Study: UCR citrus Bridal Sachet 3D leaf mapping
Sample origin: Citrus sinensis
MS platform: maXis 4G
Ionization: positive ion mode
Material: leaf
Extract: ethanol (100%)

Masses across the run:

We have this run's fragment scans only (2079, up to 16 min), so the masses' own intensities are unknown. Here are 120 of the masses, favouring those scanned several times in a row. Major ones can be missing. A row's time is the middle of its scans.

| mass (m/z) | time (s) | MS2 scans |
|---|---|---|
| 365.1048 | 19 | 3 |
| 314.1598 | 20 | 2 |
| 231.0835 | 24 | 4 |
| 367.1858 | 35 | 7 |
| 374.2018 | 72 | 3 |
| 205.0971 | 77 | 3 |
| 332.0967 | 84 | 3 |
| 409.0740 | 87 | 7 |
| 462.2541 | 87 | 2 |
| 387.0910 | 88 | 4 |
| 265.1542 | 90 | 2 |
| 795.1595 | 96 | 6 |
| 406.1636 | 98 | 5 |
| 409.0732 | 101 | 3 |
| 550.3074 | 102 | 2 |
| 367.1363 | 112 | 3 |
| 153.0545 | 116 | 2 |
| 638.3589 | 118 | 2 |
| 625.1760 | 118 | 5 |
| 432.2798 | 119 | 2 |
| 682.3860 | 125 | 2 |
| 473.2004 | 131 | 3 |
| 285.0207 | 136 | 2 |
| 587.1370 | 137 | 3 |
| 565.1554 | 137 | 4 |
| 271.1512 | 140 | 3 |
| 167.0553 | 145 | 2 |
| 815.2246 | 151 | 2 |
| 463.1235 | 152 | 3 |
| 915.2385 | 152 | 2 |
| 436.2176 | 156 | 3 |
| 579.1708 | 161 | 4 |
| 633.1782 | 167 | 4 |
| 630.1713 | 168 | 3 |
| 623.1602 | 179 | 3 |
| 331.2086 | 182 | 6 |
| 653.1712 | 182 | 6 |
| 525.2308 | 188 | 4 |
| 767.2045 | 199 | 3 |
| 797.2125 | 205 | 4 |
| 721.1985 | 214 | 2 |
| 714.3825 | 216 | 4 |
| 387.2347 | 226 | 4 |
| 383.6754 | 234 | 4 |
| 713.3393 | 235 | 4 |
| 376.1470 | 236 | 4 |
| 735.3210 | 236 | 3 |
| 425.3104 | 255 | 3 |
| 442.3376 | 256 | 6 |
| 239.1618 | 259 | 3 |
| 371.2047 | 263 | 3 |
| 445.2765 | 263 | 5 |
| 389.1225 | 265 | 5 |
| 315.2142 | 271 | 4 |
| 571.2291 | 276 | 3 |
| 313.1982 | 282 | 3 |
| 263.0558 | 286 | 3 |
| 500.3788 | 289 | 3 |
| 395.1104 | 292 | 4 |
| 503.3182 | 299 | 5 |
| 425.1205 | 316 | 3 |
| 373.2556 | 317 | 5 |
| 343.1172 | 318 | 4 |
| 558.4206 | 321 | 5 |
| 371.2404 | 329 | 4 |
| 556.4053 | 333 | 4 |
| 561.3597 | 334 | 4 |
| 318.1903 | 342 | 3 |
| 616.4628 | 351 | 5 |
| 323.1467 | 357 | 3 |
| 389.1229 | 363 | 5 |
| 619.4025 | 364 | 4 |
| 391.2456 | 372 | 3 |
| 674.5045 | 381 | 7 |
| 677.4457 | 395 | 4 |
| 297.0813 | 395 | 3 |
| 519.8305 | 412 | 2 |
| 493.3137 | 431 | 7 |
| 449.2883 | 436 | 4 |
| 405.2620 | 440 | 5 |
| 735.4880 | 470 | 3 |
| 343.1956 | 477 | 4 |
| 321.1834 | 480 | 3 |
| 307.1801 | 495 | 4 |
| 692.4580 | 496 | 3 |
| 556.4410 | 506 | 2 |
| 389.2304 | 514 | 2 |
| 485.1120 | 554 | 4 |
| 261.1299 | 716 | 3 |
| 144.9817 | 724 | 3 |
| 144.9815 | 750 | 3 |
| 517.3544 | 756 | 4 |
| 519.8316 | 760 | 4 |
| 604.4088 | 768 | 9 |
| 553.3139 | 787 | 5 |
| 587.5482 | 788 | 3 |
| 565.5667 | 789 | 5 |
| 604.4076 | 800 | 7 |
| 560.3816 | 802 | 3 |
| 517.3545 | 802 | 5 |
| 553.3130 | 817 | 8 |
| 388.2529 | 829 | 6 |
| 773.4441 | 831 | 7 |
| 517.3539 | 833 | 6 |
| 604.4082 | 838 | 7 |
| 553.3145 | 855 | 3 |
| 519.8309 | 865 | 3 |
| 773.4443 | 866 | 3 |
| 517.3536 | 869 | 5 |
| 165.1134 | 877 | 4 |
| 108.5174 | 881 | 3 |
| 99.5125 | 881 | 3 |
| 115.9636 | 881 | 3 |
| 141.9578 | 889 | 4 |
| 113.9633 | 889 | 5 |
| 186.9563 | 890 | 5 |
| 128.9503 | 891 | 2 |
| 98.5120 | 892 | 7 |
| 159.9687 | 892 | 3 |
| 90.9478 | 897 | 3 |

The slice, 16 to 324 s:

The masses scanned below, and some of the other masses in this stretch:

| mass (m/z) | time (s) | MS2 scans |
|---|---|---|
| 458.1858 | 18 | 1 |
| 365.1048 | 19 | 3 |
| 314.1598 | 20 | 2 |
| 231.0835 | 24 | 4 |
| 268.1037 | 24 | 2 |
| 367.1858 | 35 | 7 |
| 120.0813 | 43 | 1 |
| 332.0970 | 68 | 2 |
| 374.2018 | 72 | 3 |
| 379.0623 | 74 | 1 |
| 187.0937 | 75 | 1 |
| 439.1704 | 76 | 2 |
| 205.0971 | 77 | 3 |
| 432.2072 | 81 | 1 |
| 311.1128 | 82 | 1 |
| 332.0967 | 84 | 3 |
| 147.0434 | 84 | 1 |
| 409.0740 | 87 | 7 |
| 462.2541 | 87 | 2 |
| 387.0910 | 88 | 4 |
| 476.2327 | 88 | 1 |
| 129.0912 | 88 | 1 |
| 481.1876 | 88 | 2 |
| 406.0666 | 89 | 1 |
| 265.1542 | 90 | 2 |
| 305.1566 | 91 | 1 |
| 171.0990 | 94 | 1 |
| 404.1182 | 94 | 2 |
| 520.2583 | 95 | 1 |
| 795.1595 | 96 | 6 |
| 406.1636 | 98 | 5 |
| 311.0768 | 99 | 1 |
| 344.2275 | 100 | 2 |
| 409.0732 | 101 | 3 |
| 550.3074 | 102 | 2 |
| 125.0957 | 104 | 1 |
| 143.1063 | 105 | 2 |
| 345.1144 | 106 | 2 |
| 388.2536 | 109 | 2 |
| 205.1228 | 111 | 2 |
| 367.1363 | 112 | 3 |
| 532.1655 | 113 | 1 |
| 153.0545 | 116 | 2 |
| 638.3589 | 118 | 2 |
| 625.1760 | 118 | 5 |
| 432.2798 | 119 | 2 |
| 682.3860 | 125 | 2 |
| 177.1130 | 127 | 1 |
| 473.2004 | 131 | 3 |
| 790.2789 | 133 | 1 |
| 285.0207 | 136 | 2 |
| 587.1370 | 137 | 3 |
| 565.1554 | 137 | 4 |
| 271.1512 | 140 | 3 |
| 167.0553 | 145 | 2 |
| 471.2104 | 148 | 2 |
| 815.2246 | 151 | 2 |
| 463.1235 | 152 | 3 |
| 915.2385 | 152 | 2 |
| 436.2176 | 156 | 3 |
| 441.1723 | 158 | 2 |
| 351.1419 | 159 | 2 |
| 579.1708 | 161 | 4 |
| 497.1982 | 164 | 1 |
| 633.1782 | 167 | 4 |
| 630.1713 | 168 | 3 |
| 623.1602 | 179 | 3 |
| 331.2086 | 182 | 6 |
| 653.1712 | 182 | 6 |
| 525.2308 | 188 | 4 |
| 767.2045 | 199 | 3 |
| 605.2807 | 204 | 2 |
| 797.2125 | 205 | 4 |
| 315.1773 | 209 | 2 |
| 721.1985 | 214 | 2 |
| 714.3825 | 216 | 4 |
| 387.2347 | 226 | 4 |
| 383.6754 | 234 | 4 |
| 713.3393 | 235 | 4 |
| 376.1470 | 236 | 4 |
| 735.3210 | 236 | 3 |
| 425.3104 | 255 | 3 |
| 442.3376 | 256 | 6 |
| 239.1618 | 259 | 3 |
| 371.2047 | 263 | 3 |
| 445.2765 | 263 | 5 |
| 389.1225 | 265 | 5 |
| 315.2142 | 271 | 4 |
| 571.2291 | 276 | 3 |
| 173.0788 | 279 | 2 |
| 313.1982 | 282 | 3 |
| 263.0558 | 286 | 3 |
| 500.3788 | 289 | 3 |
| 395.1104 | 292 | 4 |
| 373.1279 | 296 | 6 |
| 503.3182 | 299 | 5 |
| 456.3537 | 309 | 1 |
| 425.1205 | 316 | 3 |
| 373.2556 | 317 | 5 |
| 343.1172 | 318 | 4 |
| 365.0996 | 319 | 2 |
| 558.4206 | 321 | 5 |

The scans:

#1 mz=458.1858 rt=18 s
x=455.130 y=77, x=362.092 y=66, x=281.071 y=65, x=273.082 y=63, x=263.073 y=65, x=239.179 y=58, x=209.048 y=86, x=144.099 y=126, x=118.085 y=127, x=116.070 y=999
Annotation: Fragments with one fitting formula: 118.085 C5H12NO2+, 116.070 C5H10NO2+.

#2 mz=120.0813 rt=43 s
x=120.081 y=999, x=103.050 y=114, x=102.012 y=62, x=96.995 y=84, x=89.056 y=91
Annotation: Ion formula probably C8H10N+. Possibly formed in the source.

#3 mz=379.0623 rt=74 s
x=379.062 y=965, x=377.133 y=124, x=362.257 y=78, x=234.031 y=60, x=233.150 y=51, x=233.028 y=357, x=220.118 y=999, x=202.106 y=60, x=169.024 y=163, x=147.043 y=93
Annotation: Ion formula C15H16NaO10+; adduct and structure open.

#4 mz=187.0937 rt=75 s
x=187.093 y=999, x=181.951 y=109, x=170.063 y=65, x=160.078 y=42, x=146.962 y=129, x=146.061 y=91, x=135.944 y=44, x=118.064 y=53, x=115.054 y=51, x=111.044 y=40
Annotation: No annotation.

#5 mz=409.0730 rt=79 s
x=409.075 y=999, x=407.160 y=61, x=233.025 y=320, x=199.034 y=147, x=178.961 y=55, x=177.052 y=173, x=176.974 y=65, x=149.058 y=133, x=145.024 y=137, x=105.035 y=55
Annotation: [M+Na]+ of C16H18O11, probably O-Feruloylgalactaric acid, COc1cc(C=CC(=O)OC(C(=O)O)C(O)C(O)C(O)C(=O)O)ccc1O. Likely class: Organooxygen compounds. This scan alone may not settle the call.
Fragment ions:
  105.035: C7H5O+
  145.024: C7H6NaO2+
  177.052: C8H10NaO3+
  233.025: C6H10NaO8+
  409.075: C16H18NaO11+ precursor
Ranked candidates for C16H18O11 [M+Na]+:
  O-Feruloylgalactaric acid, COc1cc(C=CC(=O)OC(C(=O)O)C(O)C(O)C(O)C(=O)O)ccc1O: 80%
  none of these: 20%

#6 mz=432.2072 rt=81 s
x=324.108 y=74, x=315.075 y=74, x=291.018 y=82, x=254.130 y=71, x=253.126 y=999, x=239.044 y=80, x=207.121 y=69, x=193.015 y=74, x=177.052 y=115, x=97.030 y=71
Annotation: Ion C16H34NO12+, likely [M+NH4]+ of C16H30O12; structure open. This scan alone may not settle the call.
Fragment ions:
  207.121: C9H19O5+
  253.126: C10H21O7+

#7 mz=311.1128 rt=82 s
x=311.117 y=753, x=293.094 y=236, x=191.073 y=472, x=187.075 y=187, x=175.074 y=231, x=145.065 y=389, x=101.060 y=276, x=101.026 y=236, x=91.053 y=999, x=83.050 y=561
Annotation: Fragments with one fitting formula: 101.060 C5H9O2+. Formula candidates: C16H15N4O3+ 0.23.

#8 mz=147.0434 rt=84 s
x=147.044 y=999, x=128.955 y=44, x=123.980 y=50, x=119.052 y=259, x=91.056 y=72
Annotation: Ion formula C9H7O2+; adduct and structure open. This scan alone may not settle the call.

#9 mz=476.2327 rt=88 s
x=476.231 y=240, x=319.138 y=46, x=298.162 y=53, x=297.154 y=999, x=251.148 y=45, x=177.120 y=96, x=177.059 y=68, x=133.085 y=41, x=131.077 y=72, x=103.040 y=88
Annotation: Ion formula probably C18H38NO13+. This scan alone may not settle the call.
Fragment ions:
  103.040: C4H7O3+
  133.085: C6H13O3+
  251.148: C11H23O6+
  297.154: C12H25O8+
  298.162: C15H24NO5+
  476.231: C18H38NO13+ precursor

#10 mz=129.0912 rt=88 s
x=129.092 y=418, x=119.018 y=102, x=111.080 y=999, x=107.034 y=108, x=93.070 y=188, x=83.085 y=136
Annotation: Ion formula C7H13O2+; adduct and structure open. This scan alone may not settle the call.
Fragment ions:
  83.085: C6H11+
  93.070: C7H9+
  111.080: C7H11O+
  129.092: C7H13O2+ precursor
Ranked candidates for C7H12O2 [M+H]+:
  CC1CCC(=O)OC1C: 10%
  5-propyloxolan-2-one, CCCC1CCC(=O)O1: 4%
  none of these: 86%

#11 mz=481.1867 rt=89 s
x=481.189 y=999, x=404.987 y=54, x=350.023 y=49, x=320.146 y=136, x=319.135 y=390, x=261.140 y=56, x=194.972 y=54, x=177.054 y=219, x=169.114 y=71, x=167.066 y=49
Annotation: Ion formula probably C18H34NaO13+. This ion alone may not settle the call.
Fragment ions:
  167.066: C7H12NaO3+
  177.054: C10H9O3+
  319.135: C12H24NaO8+
  481.189: C18H34NaO13+ precursor

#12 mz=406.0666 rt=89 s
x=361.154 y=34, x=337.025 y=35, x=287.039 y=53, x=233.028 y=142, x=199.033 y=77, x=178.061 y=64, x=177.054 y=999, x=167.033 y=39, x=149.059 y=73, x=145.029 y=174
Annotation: Formula candidates: C15H15F3N3O5S+ 0.13.

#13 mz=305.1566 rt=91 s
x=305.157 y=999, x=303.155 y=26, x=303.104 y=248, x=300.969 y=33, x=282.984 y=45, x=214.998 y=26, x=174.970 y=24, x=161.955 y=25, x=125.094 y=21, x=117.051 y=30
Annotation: Ion formula C12H26NaO7+; adduct and structure open. This ion alone may not settle the call.

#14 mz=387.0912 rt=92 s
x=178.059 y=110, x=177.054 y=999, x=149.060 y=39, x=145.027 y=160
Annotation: This mass peaks at the same time as that of scan 5, and the two masses fit one molecule, C16H18O11, as [M+Na]+ there and [M+H]+ here. Tentatively O-Feruloylgalactaric acid, COc1cc(C=CC(=O)OC(C(=O)O)C(O)C(O)C(O)C(=O)O)ccc1O (C16H18O11, [M+H]+).
Fragment ions:
  145.027: C9H5O2+
  177.054: C10H9O3+
Ranked candidates for C16H18O11 [M+H]+:
  O-Feruloylgalactaric acid, COc1cc(C=CC(=O)OC(C(=O)O)C(O)C(O)C(O)C(=O)O)ccc1O: 50%
  none of these: 50%

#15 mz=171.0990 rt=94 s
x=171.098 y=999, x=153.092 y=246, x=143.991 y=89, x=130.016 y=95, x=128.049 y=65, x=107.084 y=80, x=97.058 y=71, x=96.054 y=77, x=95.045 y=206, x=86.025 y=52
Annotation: Ion formula C7H16NaO3+; adduct and structure open. This ion alone may not settle the call.

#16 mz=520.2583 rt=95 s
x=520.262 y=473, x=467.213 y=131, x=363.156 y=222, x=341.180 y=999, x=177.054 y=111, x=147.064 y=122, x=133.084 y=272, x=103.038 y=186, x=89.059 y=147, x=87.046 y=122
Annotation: Ion formula probably C20H42NO14+. This scan alone may not settle the call.
Fragment ions:
  89.059: C4H9O2+
  103.038: C4H7O3+
  133.084: C6H13O3+
  147.064: C6H11O4+
  177.054: C10H9O3+
  341.180: C14H29O9+
  467.213: C20H35O12+
  520.262: C20H42NO14+ precursor
Ranked candidates for C20H38O14 [M+NH4]+:
  O=C(O)COCCOCCOCCOCCOCCOCCOC1OC(CO)C(O)C(O)C1O (in silico): 10%
  none of these: 90%

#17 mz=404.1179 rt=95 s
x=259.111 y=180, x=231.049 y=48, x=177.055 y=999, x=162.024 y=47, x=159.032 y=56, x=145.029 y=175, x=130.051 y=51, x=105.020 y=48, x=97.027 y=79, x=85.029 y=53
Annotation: Ion formula probably C16H22NO11+. This ion alone may not settle the call.
Fragment ions:
  85.029: C4H5O2+
  97.027: C5H5O2+
  145.029: C9H5O2+
  177.055: C10H9O3+
  231.049: C9H11O7+

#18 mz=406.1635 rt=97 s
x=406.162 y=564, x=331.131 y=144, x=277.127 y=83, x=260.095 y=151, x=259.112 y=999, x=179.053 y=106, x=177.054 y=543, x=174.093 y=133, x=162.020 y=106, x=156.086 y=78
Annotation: Ion formula probably C24H24NO5+. This scan alone may not settle the call.
Fragment ions:
  177.054: C10H9O3+
  259.112: C19H15O+
  331.131: C22H19O3+
  406.162: C24H24NO5+ precursor

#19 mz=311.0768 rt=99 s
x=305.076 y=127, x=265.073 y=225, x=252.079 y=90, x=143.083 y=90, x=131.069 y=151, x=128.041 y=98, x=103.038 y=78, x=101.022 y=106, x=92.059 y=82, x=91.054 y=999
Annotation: Ion C14H15O8+, likely [M+H]+ of C14H14O8; structure open. This scan alone may not settle the call.
Fragment ions:
  91.054: C7H7+
  101.022: C4H5O3+
  103.038: C4H7O3+
  131.069: C6H11O3+

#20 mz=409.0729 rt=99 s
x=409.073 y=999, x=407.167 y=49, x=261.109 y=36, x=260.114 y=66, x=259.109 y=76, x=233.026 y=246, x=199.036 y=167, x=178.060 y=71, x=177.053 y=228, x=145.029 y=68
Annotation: Ion formula probably C16H18NaO11+.
Fragment ions:
  145.029: C9H5O2+
  233.026: C6H10NaO8+
  409.073: C16H18NaO11+ precursor
Ranked candidates for C16H18O11 [M+Na]+:
  O-Feruloylgalactaric acid, COc1cc(C=CC(=O)OC(C(=O)O)C(O)C(O)C(O)C(=O)O)ccc1O: 15%
  none of these: 85%

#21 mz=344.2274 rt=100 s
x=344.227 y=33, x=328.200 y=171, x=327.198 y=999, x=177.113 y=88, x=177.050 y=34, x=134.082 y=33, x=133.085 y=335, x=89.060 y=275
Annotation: [M+NH4]+ of C14H30O8, probably heptaethylene glycol, OCCOCCOCCOCCOCCOCCOCCO. Likely class: Organooxygen compounds.
Fragment ions:
  89.060: C4H9O2+ from *CCOCCO
  133.085: C6H13O3+ from *CCOCCOCCO
  327.198: C14H31O8+
  344.227: C14H34NO8+ precursor
Ranked candidates for C14H30O8 [M+NH4]+:
  heptaethylene glycol, OCCOCCOCCOCCOCCOCCOCCO: 85%
  none of these: 15%

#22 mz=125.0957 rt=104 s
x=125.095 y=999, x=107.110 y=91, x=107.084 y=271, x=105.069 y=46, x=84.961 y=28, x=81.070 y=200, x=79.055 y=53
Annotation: Ion C8H13O+, likely [M+H]+ of C8H12O; structure open. This scan alone may not settle the call.
Fragment ions:
  79.055: C6H7+
  81.070: C6H9+
  107.084: C8H11+
  125.095: C8H13O+ precursor
Ranked candidates for C8H12O [M+H]+:
  3-propan-2-ylidenecyclopentan-1-one, CC(C)=C1CCC(=O)C1: 4%
  3,5-Dimethyl-2-cyclohexen-1-one, CC1=CC(=O)CC(C)C1: 4%
  2,4-dimethylcyclohex-2-en-1-one, CC1=CC(C)CCC1=O: 4%
  1-(5-methylcyclopenten-1-yl)ethanone, CC(=O)C1=CCCC1C: 3%
  2,3-Dimethyl-2-cyclohexen-1-one, CC1=C(C)C(=O)CCC1: 3%
  none of these: 82%

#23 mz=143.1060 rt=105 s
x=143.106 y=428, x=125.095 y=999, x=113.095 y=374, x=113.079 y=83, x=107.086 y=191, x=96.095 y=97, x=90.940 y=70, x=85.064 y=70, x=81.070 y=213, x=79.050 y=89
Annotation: Ion C8H15O2+, likely [M+H]+ of C8H14O2; structure open. This scan alone may not settle the call.
Fragment ions:
  81.070: C6H9+
  85.064: C5H9O+
  107.086: C8H11+
  113.095: C7H13O+
  125.095: C8H13O+
  143.106: C8H15O2+ precursor
Ranked candidates for C8H14O2 [M+H]+:
  CCCC1CCCC(=O)O1: 12%
  (4-methyl-7-oxabicyclo[2.2.1]heptan-1-yl)methanol, CC12CCC(CO)(CC1)O2: 5%
  2-oxabicyclo[3.3.1]nonan-5-ol, OC12CCCC(C1)OCC2: 4%
  none of these: 79%

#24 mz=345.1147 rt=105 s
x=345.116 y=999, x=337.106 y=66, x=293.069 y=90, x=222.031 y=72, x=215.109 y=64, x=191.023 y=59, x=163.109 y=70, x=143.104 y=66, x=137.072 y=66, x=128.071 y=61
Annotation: Ion formula probably C13H22NaO9+. This ion alone may not settle the call.

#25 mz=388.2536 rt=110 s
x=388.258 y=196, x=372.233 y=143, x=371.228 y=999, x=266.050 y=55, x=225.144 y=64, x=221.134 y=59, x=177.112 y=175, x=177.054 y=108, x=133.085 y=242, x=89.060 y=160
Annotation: [M+NH4]+ of C16H34O9, probably Octaethylene glycol, OCCOCCOCCOCCOCCOCCOCCOCCO. Likely class: Organooxygen compounds. This scan alone may not settle the call.
Fragment ions:
  89.060: C4H9O2+ from *CCOCCO
  133.085: C6H13O3+ from *CCOCCOCCO
  177.054: C10H9O3+
  177.112: C8H17O4+ from *CCOCCOCCOCCO
  371.228: C16H35O9+
Ranked candidates for C16H34O9 [M+NH4]+:
  Octaethylene glycol, OCCOCCOCCOCCOCCOCCOCCOCCO: 85%
  none of these: 15%

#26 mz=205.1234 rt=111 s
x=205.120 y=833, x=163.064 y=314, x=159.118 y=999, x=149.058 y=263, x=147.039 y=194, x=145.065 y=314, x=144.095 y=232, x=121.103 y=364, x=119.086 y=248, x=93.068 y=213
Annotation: Ion formula probably C13H17O2+.
Fragment ions:
  93.068: C7H9+
  119.086: C9H11+
  145.065: C10H9O+
  149.058: C9H9O2+
  159.118: C12H15+
  205.120: C13H17O2+ precursor

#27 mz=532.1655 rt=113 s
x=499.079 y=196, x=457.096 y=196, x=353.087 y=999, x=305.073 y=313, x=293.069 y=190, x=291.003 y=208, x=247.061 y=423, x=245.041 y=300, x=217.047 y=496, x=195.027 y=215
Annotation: Ion formula probably C22H30NO14+. This ion alone may not settle the call.
Fragment ions:
  195.027: C9H7O5+
  217.047: C12H9O4+
  247.061: C13H11O5+
  293.069: C7H17O12+
  353.087: C16H17O9+
  457.096: C19H21O13+

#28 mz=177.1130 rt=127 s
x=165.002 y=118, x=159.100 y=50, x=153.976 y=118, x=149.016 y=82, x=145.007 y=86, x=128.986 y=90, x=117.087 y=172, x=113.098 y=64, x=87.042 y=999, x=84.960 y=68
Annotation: Ion formula probably C8H17O4+. This ion alone may not settle the call. Much of the strong signal is not assigned to this ion.

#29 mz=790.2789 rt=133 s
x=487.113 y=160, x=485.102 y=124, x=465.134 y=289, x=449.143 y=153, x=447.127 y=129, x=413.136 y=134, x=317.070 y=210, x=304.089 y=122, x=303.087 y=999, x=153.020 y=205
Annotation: Ion formula probably C34H48NO20+.
Fragment ions:
  303.087: C16H15O6+
  317.070: C9H17O12+
  413.136: C26H21O5+
  447.127: C22H23O10+
  449.143: C22H25O10+
  465.134: C22H25O11+
  487.113: C13H27O19+

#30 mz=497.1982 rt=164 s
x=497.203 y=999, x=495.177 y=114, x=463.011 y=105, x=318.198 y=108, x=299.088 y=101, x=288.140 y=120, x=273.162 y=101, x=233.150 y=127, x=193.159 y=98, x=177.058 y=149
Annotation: Ion formula C22H34NaO11+; adduct and structure open. This ion alone may not settle the call.

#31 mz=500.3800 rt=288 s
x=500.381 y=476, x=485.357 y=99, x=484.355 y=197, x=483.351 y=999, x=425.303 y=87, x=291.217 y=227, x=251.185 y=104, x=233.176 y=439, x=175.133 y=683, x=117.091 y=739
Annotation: Ion formula C24H54NO9+; adduct and structure open. Likely class: Organooxygen compounds.
Fragment ions:
  117.091: C6H13O2+
  175.133: C9H19O3+
  251.185: C12H27O5+
  483.351: C24H51O9+
  500.381: C24H54NO9+ precursor

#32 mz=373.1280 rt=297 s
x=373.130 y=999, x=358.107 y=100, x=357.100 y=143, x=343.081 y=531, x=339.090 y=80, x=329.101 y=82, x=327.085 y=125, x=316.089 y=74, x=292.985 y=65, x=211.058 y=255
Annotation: Ion C20H21O7+, likely [M+H]+ of C20H20O7; structure open.
Fragment ions:
  211.058: C10H11O5+
  327.085: C18H15O6+
  329.101: C18H17O6+
  343.081: C18H15O7+
  373.130: C20H21O7+ precursor

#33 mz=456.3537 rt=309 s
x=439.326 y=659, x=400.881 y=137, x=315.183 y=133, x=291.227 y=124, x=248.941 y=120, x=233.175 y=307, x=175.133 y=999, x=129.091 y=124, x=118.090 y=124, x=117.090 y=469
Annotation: Precursor loses NH3 to 439.326. Formula candidates: C28H46N3O2+ 0.26.

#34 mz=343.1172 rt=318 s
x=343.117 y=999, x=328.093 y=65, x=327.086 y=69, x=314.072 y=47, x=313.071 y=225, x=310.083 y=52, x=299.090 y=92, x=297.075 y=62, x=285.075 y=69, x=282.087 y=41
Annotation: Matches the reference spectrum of Scutellarein tetramethyl ether. Formula C19H18O6, ion [M+H]+, structure COc1ccc(-c2cc(=O)c3c(OC)c(OC)c(OC)cc3o2)cc1. No standard was run, so an isomer is possible. Class: Phenylpropanoids and polyketides > Flavonoids.
Fragment ions:
  285.075: C16H13O5+
  297.075: C17H13O5+
  299.090: C17H15O5+
  313.071: C17H13O6+
  327.086: C18H15O6+
  343.117: C19H19O6+ precursor

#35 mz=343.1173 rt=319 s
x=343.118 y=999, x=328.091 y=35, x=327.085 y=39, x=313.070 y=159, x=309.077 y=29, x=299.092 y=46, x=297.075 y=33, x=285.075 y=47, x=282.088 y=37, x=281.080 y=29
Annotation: Scutellarein tetramethyl ether, C19H18O6, [M+H]+, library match (level 2). SMILES O=c1cc(-c2ccc(OC)cc2)oc2cc(OC)c(OC)c(OC)c12. Compound class: Flavonoids.
Fragment ions:
  281.080: C17H13O4+
  285.075: C16H13O5+
  297.075: C17H13O5+
  299.092: C17H15O5+
  309.077: C18H13O5+
  313.070: C17H13O6+
  327.085: C18H15O6+
  343.118: C19H19O6+ precursor

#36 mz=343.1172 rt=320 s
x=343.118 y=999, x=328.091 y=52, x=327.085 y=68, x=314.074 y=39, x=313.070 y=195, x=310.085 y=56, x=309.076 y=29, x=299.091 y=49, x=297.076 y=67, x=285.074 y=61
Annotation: C19H18O6, [M+H]+: Scutellarein tetramethyl ether or an isomer (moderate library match). c1(-c2cc(=O)c3c(OC)c(OC)c(OC)cc3o2)ccc(OC)cc1 Alternative with the same formula: 7,3',4',5'-tetramethoxyflavone (COc1ccc2c(=O)cc(-c3cc(OC)c(OC)c(OC)c3)oc2c1). Belongs to Phenylpropanoids and polyketides > Flavonoids.
Fragment ions:
  285.074: C16H13O5+
  297.076: C17H13O5+
  299.091: C17H15O5+
  309.076: C18H13O5+
  313.070: C17H13O6+
  327.085: C18H15O6+
  343.118: C19H19O6+ precursor

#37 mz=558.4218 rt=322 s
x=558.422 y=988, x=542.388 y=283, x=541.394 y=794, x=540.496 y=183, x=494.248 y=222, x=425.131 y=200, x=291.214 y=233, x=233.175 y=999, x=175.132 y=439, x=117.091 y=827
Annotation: Ion formula C27H60NO10+; adduct and structure open. This ion alone may not settle the call.
Fragment ions:
  117.091: C6H13O2+
  175.132: C9H19O3+
  233.175: C12H25O4+
  291.214: C15H31O5+
  541.394: C27H57O10+
  542.388: C26H56NO10+
  558.422: C27H60NO10+ precursor

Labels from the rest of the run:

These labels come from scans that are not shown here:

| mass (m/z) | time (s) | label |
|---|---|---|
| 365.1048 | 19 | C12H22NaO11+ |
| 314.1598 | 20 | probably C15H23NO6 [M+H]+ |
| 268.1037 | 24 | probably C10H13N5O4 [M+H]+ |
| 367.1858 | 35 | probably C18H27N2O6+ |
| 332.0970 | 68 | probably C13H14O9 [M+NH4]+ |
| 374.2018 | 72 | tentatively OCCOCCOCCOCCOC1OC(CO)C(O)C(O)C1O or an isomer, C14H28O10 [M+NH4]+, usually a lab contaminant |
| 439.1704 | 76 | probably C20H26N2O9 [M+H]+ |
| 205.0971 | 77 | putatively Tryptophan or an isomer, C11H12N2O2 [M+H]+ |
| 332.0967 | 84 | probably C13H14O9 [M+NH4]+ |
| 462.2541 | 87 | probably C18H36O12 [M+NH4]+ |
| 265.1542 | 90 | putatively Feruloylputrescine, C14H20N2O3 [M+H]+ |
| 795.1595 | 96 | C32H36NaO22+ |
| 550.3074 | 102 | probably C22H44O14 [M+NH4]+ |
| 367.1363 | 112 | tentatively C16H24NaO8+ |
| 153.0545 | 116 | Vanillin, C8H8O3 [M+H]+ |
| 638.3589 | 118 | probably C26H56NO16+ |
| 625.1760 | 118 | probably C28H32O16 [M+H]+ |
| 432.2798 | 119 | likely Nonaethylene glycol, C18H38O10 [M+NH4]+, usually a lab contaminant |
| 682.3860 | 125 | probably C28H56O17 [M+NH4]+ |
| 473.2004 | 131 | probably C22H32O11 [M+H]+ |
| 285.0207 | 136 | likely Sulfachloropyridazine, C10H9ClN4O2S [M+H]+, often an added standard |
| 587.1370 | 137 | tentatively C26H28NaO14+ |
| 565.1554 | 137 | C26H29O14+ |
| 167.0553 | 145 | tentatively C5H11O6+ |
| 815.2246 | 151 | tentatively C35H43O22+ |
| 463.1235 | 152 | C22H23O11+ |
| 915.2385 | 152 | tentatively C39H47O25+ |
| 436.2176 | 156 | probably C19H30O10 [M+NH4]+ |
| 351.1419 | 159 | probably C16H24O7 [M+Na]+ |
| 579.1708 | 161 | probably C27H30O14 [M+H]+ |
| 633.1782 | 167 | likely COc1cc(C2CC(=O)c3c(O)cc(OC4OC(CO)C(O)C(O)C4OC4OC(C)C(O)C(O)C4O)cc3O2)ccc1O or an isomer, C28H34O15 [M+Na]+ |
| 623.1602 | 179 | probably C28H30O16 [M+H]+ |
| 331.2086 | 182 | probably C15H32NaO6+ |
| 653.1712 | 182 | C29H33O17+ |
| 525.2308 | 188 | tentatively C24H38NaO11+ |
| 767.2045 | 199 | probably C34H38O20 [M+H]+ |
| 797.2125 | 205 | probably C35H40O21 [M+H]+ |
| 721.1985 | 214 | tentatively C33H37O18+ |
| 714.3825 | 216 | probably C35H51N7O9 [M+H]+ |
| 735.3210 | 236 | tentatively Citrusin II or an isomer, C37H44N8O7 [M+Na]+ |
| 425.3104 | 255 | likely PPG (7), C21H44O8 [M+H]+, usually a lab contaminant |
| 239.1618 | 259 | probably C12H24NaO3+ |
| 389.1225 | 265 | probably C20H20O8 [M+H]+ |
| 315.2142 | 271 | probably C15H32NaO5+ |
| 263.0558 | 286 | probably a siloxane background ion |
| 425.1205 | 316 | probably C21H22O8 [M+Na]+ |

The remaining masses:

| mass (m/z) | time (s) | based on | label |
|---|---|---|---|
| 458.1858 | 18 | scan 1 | not assigned |
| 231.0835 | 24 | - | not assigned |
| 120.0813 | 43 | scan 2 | tentatively C8H10N+ |
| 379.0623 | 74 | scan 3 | probably C15H16NaO10+ |
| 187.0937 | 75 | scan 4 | not assigned |
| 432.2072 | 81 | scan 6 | probably C16H30O12 [M+NH4]+ |
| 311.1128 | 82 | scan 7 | not assigned |
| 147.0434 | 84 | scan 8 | probably C9H7O2+ |
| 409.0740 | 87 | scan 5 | likely O-Feruloylgalactaric acid, C16H18O11 [M+Na]+ |
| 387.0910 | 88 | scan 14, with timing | probably [M+H]+ of the molecule that gives 409.0740 (likely O-Feruloylgalactaric acid) |
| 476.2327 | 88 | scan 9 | tentatively C18H38NO13+ |
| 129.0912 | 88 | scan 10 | probably C7H13O2+ |
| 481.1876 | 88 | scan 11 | tentatively C18H34NaO13+ |
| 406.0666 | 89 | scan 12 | not assigned |
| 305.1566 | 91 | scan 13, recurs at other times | probably C12H26NaO7+ (perhaps background, or a peak's tail) |
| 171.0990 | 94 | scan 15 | probably C7H16NaO3+ |
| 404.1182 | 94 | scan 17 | tentatively C16H22NO11+ |
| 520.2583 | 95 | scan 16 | tentatively C20H42NO14+ |
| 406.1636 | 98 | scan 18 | tentatively C24H24NO5+ |
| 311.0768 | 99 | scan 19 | probably C14H14O8 [M+H]+ |
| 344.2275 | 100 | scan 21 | likely heptaethylene glycol, C14H30O8 [M+NH4]+, usually a lab contaminant |
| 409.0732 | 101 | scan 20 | tentatively C16H18NaO11+ |
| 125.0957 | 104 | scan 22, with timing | probably [M+H-H2O]+ of the molecule that gives 143.1063 (C8H14O2) |
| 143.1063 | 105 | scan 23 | probably C8H14O2 [M+H]+ |
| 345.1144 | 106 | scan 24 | tentatively C13H22NaO9+ |
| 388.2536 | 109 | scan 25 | likely Octaethylene glycol, C16H34O9 [M+NH4]+, usually a lab contaminant |
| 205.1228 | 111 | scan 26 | tentatively C13H17O2+ |
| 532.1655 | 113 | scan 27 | tentatively C22H30NO14+ |
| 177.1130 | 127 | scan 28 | tentatively C8H17O4+ (the spectrum may be mixed) |
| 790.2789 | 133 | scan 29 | tentatively C34H48NO20+ |
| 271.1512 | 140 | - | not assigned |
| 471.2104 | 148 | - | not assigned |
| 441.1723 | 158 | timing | probably [M+Na]+ of the molecule that gives 436.2176 (C19H30O10) |
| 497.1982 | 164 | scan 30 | probably C22H34NaO11+ |
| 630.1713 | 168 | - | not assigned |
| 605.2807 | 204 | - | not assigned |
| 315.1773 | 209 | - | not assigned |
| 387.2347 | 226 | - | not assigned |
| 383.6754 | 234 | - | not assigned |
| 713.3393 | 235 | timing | probably [M+H]+ of the molecule that gives 735.3210 (tentatively Citrusin II or an isomer) |
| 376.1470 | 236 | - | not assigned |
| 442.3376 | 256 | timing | probably [M+NH4]+ of the molecule that gives 425.3104 (likely PPG (7)), usually a lab contaminant |
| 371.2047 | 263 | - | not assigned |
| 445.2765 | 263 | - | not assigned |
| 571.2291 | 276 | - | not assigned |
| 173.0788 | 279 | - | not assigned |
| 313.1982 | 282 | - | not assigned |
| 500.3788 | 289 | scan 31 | C24H54NO9+ |
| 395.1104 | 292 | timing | probably [M+Na]+ of the molecule that gives 373.1279 (C20H20O7) |
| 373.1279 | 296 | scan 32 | probably C20H20O7 [M+H]+ |
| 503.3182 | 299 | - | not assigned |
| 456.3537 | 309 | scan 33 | not assigned |
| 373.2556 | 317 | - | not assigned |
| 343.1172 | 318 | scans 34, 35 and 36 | putatively Scutellarein tetramethyl ether, C19H18O6 [M+H]+ |
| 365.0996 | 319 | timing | probably [M+Na]+ of the molecule that gives 343.1172 (putatively Scutellarein tetramethyl ether) |
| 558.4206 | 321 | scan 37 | probably C27H60NO10+ |

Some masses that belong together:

- At 87 s, 2 masses probably come from one molecule, likely O-Feruloylgalactaric acid (C16H18O11): 409.0740 [M+Na]+ and 387.0910 [M+H]+.
- At 105 s, 2 masses probably come from one molecule, C8H14O2: 143.1063 [M+H]+ and 125.0957 [M+H-H2O]+.
- At 156 s, 2 masses probably come from one molecule, C19H30O10: 436.2176 [M+NH4]+ and 441.1723 [M+Na]+.
- At 236 s, 2 masses probably come from one molecule, tentatively Citrusin II or an isomer (C37H44N8O7): 735.3210 [M+Na]+ and 713.3393 [M+H]+.
- At 255 s, 2 masses probably come from one molecule, likely PPG (7) (C21H44O8), usually a lab contaminant: 425.3104 [M+H]+ and 442.3376 [M+NH4]+.
- At 296 s, 2 masses probably come from one molecule, C20H20O7: 373.1279 [M+H]+ and 395.1104 [M+Na]+.
- At 318 s, 2 masses probably come from one molecule, putatively Scutellarein tetramethyl ether (C19H18O6): 343.1172 [M+H]+ and 365.0996 [M+Na]+.